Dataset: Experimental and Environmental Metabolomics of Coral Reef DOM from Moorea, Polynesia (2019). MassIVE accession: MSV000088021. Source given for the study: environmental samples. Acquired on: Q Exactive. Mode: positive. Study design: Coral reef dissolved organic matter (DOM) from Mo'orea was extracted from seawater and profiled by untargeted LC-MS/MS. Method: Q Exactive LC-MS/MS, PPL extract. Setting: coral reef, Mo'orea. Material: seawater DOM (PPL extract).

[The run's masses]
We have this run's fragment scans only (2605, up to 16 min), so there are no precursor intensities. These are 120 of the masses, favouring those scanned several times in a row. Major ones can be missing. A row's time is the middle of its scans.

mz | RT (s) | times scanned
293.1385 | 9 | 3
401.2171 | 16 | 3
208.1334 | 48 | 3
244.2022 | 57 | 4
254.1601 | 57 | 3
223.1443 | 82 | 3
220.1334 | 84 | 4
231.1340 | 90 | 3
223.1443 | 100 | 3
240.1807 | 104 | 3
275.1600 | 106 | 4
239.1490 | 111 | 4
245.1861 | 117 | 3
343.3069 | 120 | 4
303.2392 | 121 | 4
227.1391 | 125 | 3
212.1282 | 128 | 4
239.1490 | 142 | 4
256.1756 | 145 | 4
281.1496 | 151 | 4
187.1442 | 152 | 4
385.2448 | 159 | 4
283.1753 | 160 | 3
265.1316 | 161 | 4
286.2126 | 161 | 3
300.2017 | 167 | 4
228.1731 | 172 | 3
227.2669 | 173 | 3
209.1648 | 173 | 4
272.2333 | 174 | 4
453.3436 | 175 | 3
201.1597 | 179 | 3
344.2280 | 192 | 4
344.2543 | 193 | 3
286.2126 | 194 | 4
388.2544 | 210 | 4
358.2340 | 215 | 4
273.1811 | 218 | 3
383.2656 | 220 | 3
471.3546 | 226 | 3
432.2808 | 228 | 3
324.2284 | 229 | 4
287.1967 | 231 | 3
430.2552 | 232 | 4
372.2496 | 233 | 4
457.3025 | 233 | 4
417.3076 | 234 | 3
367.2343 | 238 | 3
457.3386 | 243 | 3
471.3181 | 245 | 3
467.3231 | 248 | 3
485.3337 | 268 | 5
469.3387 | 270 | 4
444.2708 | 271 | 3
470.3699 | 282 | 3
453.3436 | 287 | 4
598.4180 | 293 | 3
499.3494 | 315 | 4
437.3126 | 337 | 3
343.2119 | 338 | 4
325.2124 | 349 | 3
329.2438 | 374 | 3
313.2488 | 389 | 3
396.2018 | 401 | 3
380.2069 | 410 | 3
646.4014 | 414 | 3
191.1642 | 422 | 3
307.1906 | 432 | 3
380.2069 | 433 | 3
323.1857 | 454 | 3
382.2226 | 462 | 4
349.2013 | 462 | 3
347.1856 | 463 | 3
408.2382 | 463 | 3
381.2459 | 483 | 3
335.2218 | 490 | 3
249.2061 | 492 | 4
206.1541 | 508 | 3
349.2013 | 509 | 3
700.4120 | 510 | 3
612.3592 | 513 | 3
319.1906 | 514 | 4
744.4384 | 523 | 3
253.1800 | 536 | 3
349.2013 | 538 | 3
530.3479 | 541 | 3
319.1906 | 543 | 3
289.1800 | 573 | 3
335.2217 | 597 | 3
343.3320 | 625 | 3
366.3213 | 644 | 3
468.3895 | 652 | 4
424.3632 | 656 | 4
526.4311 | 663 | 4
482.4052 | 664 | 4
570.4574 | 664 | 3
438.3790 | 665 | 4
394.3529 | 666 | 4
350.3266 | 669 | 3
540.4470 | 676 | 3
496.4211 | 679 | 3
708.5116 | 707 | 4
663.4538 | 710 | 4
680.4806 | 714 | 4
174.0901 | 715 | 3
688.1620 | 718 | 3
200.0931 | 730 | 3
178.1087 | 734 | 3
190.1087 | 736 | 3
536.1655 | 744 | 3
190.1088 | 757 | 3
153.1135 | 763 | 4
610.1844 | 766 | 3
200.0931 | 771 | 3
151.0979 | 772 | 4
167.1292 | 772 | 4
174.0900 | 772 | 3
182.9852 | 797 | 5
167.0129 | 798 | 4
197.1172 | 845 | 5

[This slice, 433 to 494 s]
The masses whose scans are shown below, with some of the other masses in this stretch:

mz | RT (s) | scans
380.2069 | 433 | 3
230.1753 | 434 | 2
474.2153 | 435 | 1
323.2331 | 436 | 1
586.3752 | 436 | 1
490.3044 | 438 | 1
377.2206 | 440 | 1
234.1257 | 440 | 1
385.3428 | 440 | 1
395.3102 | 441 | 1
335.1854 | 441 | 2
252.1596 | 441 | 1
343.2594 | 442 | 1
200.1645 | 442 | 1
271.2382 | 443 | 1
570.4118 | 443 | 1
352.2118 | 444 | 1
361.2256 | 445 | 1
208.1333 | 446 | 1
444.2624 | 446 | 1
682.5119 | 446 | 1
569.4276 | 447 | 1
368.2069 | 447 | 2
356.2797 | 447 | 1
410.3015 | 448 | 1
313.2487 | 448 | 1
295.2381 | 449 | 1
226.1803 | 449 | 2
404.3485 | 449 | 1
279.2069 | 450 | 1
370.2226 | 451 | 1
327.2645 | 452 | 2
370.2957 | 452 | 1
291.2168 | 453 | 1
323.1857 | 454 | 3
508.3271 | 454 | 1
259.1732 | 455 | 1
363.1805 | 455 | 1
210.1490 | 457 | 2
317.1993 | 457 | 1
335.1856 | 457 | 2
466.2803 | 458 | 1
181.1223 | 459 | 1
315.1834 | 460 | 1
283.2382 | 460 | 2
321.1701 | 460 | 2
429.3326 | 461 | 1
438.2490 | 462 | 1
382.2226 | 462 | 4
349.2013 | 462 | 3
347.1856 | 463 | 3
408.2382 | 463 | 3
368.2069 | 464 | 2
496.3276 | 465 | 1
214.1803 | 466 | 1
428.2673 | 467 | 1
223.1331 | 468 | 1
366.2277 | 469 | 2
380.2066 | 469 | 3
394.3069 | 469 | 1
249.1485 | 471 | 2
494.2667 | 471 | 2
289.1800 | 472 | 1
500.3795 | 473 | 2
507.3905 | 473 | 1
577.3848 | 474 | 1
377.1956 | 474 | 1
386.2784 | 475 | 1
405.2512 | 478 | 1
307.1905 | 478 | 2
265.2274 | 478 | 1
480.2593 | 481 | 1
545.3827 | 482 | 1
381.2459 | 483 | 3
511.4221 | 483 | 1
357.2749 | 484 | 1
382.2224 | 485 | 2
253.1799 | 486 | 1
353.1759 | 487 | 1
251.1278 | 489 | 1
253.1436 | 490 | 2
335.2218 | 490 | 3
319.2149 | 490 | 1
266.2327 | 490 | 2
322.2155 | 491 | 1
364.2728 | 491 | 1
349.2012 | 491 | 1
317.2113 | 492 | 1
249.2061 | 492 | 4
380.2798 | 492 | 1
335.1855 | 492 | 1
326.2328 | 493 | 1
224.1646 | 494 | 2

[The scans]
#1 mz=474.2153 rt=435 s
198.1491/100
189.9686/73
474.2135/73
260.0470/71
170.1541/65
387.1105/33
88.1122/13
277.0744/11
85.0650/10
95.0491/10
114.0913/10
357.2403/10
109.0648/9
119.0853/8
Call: Low-mass fragments fit 170.1541 C10H20NO+, 114.0913 C6H12NO+, 95.0491 C6H7O+, 88.1122 C5H14N+, 85.0650 C5H9O+.

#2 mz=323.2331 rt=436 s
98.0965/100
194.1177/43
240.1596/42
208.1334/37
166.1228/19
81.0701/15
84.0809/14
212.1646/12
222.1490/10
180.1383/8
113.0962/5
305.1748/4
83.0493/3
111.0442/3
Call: Ion formula probably C18H31N2O3+. Another ion of the same compound would help confirm this.

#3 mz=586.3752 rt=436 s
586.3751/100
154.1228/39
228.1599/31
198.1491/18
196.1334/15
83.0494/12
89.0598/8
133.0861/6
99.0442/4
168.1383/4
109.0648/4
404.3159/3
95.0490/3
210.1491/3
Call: Tentative formulas, best first: C34H52NO7+ 0.38. Low-mass fragments fit 154.1228 C9H16NO+, 133.0861 C6H13O3+, 99.0442 C5H7O2+, 89.0598 C4H9O2+, 83.0494 C5H7O+. Possible markers: 89.0598 (polyethylene glycol unit).

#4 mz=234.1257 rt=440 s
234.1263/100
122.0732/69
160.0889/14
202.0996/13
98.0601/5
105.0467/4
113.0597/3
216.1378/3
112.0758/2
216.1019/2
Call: Losses from the precursor: CH4O to 202.0996. Low-mass fragments fit 98.0601 C5H8NO+.

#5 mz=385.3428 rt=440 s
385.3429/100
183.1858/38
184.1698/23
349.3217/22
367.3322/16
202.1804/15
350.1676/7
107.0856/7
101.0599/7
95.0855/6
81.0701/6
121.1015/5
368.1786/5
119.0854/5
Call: Assigned ions: 349.3217 C22H41N2O+, 184.1698 C11H22NO+, 183.1858 C11H23N2+. Ion formula probably C22H45N2O3+.

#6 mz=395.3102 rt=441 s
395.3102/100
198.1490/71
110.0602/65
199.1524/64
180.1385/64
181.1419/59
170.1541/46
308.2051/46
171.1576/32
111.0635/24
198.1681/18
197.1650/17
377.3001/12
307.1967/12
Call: Ion formula probably C22H40N3O3+. The selected precursor is its M+1 isotope peak.

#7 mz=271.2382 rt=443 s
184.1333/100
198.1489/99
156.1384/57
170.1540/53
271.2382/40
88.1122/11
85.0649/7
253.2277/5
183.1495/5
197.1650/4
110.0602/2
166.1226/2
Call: Assigned product ions: 198.1489 C11H20NO2+, 184.1333 C10H18NO2+. Likely formula C15H30N2O2 ([M+H]+, ion C15H31N2O2+).
Structure candidates for C15H30N2O2 [M+H]+, most likely first:
CCCCCNC(=O)CCCCC(=O)NCCCC (in silico): 0.15
none of these: 0.85

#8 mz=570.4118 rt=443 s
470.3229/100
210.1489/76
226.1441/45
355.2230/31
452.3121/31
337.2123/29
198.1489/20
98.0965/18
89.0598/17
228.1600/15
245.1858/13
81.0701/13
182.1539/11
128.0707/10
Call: Assigned product ions: 470.3229 C24H44N3O6+, 452.3121 C24H42N3O5+, 355.2230 C18H31N2O5+, 337.2123 C18H29N2O4+, 226.1441 C12H20NO3+, 210.1489 C12H20NO2+. Composition C30H56N3O7+; not identified further.

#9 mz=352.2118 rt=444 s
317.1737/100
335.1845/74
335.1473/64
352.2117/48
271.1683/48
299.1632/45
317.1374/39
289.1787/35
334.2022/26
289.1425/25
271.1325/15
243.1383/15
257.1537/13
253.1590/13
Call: Composition C19H30NO5+; not identified further.

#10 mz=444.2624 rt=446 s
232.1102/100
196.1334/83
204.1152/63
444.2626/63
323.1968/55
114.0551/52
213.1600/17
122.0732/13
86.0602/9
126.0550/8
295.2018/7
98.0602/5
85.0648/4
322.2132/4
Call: Tentative formulas, best first: C22H39ClN3O4+ 0.17. Low-mass fragments fit 126.0550 C6H8NO2+, 114.0551 C5H8NO2+, 86.0602 C4H8NO+.

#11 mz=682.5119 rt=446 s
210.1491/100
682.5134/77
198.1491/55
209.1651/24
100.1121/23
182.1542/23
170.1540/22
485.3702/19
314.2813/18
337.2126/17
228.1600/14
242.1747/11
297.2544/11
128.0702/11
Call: Fragment formulas: 210.1491 C12H20NO2+, 198.1491 C11H20NO2+. Likely formula C36H67N5O7 ([M+H]+, ion C36H68N5O7+).

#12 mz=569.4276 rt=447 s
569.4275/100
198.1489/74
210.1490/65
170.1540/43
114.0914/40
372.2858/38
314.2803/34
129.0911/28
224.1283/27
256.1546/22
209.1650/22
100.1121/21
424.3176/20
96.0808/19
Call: Assigned ions: 210.1490 C12H20NO2+, 198.1489 C11H20NO2+. Likely formula C30H56N4O6 ([M+H]+, ion C30H57N4O6+).

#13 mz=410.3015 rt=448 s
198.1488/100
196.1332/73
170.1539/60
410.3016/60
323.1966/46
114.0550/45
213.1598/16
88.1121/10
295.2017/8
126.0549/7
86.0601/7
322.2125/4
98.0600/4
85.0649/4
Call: Fragment formulas: 323.1966 C17H27N2O4+, 213.1598 C11H21N2O2+, 198.1488 C11H20NO2+, 196.1332 C11H18NO2+, 170.1539 C10H20NO+, 114.0550 C5H8NO2+. Likely formula C22H39N3O4 ([M+H]+, ion C22H40N3O4+).

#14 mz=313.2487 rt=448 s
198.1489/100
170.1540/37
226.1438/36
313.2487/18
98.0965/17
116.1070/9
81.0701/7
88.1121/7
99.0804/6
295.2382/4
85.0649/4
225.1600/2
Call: Peaks explained: 198.1489 C11H20NO2+, 170.1540 C10H20NO+. Likely formula C17H32N2O3 ([M+H]+, ion C17H33N2O3+).
Structure candidates for C17H32N2O3 [M+H]+, most likely first:
CCCCCNC(=O)CCCCC(=O)NCCCCCC=O (in silico): 0.11
none of these: 0.89

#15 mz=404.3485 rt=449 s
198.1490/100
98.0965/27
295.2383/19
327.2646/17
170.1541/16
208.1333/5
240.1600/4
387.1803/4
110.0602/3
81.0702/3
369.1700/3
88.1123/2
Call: Tentative formulas, best first: C21H46N3O4+ 0.37. Low-mass fragments fit 170.1541 C10H20NO+, 98.0965 C6H12N+.

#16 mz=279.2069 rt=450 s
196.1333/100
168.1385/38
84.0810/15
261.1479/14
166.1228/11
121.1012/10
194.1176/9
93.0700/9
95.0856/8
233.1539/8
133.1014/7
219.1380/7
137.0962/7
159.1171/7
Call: Tentative formulas, best first: C16H27N2O2+ 0.57. If right, neutral C16H26N2O2, [M+H]+. If C16H27N2O2+: assigned ions: 196.1333 C11H18NO2+, 168.1385 C10H18NO+, 84.0810 C5H10N+.

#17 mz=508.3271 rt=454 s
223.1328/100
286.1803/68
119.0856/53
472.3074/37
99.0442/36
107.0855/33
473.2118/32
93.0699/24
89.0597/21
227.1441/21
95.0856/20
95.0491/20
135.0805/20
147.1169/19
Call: Peaks explained: 472.3074 C28H42NO5+, 286.1803 C18H24NO2+, 223.1328 C13H19O3+, 119.0856 C9H11+. Likely formula C28H45NO7 ([M+H]+, ion C28H46NO7+).

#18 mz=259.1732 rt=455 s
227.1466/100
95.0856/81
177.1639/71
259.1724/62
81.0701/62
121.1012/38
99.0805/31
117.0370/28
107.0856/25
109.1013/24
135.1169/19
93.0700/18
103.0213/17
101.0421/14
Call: Ion formula probably C13H24NO4+. The selected precursor is its M+1 isotope peak.

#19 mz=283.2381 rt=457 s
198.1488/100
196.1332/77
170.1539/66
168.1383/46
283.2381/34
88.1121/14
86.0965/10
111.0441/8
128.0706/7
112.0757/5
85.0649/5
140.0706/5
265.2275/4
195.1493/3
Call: Assigned ions: 198.1488 C11H20NO2+, 196.1332 C11H18NO2+, 170.1539 C10H20NO+, 168.1383 C10H18NO+. Composition C16H31N2O2+; not identified further.

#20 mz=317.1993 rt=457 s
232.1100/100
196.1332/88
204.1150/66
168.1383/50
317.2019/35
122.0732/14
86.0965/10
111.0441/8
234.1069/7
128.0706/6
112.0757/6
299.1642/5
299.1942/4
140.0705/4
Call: Low-mass fragments fit 168.1383 C10H18NO+, 128.0706 C6H10NO2+, 112.0757 C6H10NO+, 111.0441 C6H7O2+, 86.0965 C5H12N+.

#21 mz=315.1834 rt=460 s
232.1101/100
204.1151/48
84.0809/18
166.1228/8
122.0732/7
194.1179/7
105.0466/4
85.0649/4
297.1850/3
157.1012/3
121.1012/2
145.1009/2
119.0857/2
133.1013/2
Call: Low-mass fragments fit 166.1228 C10H16NO+, 84.0809 C5H10N+. Possible markers: 84.0809 (lysine or pipecolate immonium).

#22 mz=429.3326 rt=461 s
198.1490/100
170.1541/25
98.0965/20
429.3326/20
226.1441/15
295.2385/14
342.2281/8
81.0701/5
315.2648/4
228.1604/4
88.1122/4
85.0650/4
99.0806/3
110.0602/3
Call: Tentative formulas, best first: C23H45N2O5+ 0.80. If right, neutral C23H44N2O5, [M+H]+. If C23H45N2O5+: fragment formulas: 226.1441 C12H20NO3+, 198.1490 C11H20NO2+, 170.1541 C10H20NO+, 98.0965 C6H12N+.

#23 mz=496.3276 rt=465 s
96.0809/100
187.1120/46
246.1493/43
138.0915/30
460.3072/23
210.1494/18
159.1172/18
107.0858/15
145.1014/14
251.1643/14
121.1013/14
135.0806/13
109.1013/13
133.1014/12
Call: Fragments: 246.1493 C15H20NO2+, 187.1120 C13H15O+, 138.0915 C8H12NO+, 96.0809 C6H10N+. Ion formula probably C27H46NO7+.

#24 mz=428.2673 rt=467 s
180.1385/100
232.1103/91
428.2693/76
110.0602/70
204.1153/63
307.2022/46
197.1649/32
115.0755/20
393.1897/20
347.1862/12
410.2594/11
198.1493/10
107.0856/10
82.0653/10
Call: Tentative formulas, best first: C22H39ClN3O3+ 0.13. Low-mass fragments fit 115.0755 C6H11O2+, 110.0602 C6H8NO+, 107.0856 C8H11+, 82.0653 C5H8N+.

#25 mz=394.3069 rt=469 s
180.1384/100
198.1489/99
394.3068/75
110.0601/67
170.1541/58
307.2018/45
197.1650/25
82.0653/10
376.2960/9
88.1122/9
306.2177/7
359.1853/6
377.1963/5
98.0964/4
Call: Composition C22H40N3O3+; not identified further.

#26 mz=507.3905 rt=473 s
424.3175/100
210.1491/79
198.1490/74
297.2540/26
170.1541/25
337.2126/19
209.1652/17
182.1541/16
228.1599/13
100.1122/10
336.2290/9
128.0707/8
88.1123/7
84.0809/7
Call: Assigned ions: 424.3175 C23H42N3O4+, 297.2540 C17H33N2O2+, 210.1491 C12H20NO2+, 198.1490 C11H20NO2+. Ion formula probably C28H51N4O4+.

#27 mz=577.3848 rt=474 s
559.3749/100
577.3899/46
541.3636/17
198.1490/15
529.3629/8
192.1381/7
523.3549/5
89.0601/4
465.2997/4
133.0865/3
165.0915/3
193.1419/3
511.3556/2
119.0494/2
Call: Assigned product ions: 559.3749 C32H51N2O6+, 541.3636 C32H49N2O5+, 529.3629 C31H49N2O5+, 198.1490 C11H20NO2+. Ion formula probably C32H53N2O7+.

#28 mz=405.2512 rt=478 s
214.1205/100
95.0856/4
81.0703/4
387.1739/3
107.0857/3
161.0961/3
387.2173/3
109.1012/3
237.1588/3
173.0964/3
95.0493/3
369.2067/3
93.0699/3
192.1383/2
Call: Composition C24H34N2NaO2+; not identified further.

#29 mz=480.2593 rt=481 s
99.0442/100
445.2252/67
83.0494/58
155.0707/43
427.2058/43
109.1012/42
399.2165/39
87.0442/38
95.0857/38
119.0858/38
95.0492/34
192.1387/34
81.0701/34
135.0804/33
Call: Composition C25H38NO8+; not identified further.

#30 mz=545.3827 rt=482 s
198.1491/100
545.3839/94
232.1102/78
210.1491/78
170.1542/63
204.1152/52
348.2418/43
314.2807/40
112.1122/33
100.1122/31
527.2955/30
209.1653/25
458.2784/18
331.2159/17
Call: Low-mass fragments fit 170.1542 C10H20NO+, 112.1122 C7H14N+, 100.1122 C6H14N+.

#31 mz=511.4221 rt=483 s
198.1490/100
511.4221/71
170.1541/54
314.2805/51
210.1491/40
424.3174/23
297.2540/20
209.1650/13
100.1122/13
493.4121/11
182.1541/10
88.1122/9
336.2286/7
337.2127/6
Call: Assigned ions: 424.3174 C23H42N3O4+, 314.2805 C17H36N3O2+, 297.2540 C17H33N2O2+, 210.1491 C12H20NO2+, 198.1490 C11H20NO2+, 170.1541 C10H20NO+. Likely formula C28H54N4O4 ([M+H]+, ion C28H55N4O4+).
Structure candidates for C28H54N4O4 [M+H]+, most likely first:
CCCCCNC(=O)CCCCC(=O)NCCCCCCNC(=O)CCCCC(=O)NCCCCC (in silico): 0.17
none of these: 0.83

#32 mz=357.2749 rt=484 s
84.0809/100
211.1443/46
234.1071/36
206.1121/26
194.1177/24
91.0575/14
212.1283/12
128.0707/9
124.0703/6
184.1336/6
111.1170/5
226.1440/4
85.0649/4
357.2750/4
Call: Ion formula probably C19H37N2O4+.

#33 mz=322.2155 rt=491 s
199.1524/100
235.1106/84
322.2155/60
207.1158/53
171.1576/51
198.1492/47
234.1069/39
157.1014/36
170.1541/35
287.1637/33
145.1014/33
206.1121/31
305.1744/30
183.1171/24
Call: Low-mass fragments fit 170.1541 C10H20NO+, 157.1014 C12H13+, 145.1014 C11H13+.

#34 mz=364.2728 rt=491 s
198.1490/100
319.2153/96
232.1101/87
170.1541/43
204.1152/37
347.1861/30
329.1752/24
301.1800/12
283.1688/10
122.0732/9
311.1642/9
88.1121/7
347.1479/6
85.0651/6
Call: Losses from the precursor: C2H7N to 319.2153. Low-mass fragments fit 170.1541 C10H20NO+, 88.1121 C5H14N+, 85.0651 C5H9O+.

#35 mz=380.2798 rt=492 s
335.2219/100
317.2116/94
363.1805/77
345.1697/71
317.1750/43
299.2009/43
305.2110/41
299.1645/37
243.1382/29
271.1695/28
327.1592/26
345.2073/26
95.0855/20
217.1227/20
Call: Peaks explained: 335.2219 C20H31O4+, 317.2116 C20H29O3+. Likely formula C22H34O4 ([M+NH4]+, ion C22H38NO4+).

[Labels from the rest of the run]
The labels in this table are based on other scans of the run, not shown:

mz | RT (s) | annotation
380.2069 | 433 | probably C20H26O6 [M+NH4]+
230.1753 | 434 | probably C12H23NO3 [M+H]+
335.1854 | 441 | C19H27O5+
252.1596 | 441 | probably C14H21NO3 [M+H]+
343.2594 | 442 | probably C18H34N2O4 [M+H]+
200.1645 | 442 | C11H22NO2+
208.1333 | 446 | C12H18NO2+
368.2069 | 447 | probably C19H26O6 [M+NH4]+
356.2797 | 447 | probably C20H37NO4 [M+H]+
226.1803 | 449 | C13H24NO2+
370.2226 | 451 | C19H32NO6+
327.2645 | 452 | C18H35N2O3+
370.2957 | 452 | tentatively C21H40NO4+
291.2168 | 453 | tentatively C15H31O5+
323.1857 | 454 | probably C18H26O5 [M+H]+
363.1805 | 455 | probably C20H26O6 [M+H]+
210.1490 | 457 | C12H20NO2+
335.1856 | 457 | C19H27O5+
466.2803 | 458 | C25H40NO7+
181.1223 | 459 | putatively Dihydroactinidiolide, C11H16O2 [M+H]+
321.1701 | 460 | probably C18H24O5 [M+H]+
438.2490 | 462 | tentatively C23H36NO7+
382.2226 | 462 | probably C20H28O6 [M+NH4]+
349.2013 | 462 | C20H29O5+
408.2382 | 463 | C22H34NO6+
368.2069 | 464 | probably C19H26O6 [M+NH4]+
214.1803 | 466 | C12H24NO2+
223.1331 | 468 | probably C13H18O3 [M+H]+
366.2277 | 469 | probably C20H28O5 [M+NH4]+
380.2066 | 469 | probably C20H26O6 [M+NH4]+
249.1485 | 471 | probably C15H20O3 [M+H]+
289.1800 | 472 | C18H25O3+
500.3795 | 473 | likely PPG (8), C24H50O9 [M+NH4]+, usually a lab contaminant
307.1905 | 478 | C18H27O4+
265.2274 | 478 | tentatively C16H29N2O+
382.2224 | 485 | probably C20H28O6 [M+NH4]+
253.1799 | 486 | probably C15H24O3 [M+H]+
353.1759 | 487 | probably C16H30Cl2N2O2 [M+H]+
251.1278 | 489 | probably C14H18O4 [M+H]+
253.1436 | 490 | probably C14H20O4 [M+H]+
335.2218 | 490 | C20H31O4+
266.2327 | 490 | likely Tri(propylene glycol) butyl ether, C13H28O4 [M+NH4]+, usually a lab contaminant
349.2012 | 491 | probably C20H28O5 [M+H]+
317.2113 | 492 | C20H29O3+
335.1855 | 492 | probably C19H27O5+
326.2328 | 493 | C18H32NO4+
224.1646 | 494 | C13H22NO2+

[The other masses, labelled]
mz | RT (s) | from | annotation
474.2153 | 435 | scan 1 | no label
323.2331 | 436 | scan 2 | tentatively C18H31N2O3+
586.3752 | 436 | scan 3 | no label
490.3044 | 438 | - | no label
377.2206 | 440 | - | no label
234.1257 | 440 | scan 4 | no label
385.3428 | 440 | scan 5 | tentatively C22H45N2O3+
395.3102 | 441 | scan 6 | perhaps an isotope peak of C22H40N3O3+
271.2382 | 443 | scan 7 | probably C15H30N2O2 [M+H]+
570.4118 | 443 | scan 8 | C30H56N3O7+
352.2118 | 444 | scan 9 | probably C19H30NO5+
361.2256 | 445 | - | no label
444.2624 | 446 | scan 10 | no label
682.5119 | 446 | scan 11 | probably C36H67N5O7 [M+H]+
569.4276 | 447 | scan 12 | probably C30H56N4O6 [M+H]+
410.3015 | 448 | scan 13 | probably C22H39N3O4 [M+H]+
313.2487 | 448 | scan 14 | probably C17H32N2O3 [M+H]+
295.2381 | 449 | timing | probably [M+H-H2O]+ of the molecule that gives 313.2487 (C17H32N2O3)
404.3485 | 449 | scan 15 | no label
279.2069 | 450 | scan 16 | no label
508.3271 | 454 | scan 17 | probably C28H45NO7 [M+H]+
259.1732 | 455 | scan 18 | perhaps an isotope peak of C13H24NO4+
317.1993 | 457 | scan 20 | no label
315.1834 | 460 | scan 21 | no label
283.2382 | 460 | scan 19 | C16H31N2O2+
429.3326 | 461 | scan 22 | no label
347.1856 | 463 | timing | probably [M+H-H2O]+ of the molecule that gives 382.2226 (C20H28O6)
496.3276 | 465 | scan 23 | tentatively C27H46NO7+
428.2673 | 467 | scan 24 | no label
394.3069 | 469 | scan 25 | C22H40N3O3+
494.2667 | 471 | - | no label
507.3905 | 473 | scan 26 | tentatively C28H51N4O4+
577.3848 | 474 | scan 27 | tentatively C32H53N2O7+
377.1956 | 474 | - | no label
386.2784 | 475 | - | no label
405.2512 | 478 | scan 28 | C24H34N2NaO2+
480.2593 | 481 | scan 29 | C25H38NO8+
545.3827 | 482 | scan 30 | no label
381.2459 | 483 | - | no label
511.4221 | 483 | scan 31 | probably C28H54N4O4 [M+H]+
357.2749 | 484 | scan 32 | tentatively C19H37N2O4+
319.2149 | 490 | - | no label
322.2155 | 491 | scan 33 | no label
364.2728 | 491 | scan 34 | no label
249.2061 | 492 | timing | probably [M+H]+ of the molecule that gives 266.2327 (likely Tri(propylene glycol) butyl ether), usually a lab contaminant
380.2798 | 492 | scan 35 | probably C22H34O4 [M+NH4]+

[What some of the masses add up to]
- At 448 s, 2 masses probably come from one molecule, C17H32N2O3: 313.2487 [M+H]+ and 295.2381 [M+H-H2O]+.
- At 462 s, 2 masses probably come from one molecule, C20H28O6: 382.2226 [M+NH4]+ and 347.1856 [M+H-H2O]+.
- At 490 s, 2 masses probably come from one molecule, likely Tri(propylene glycol) butyl ether (C13H28O4), usually a lab contaminant: 266.2327 [M+NH4]+ and 249.2061 [M+H]+.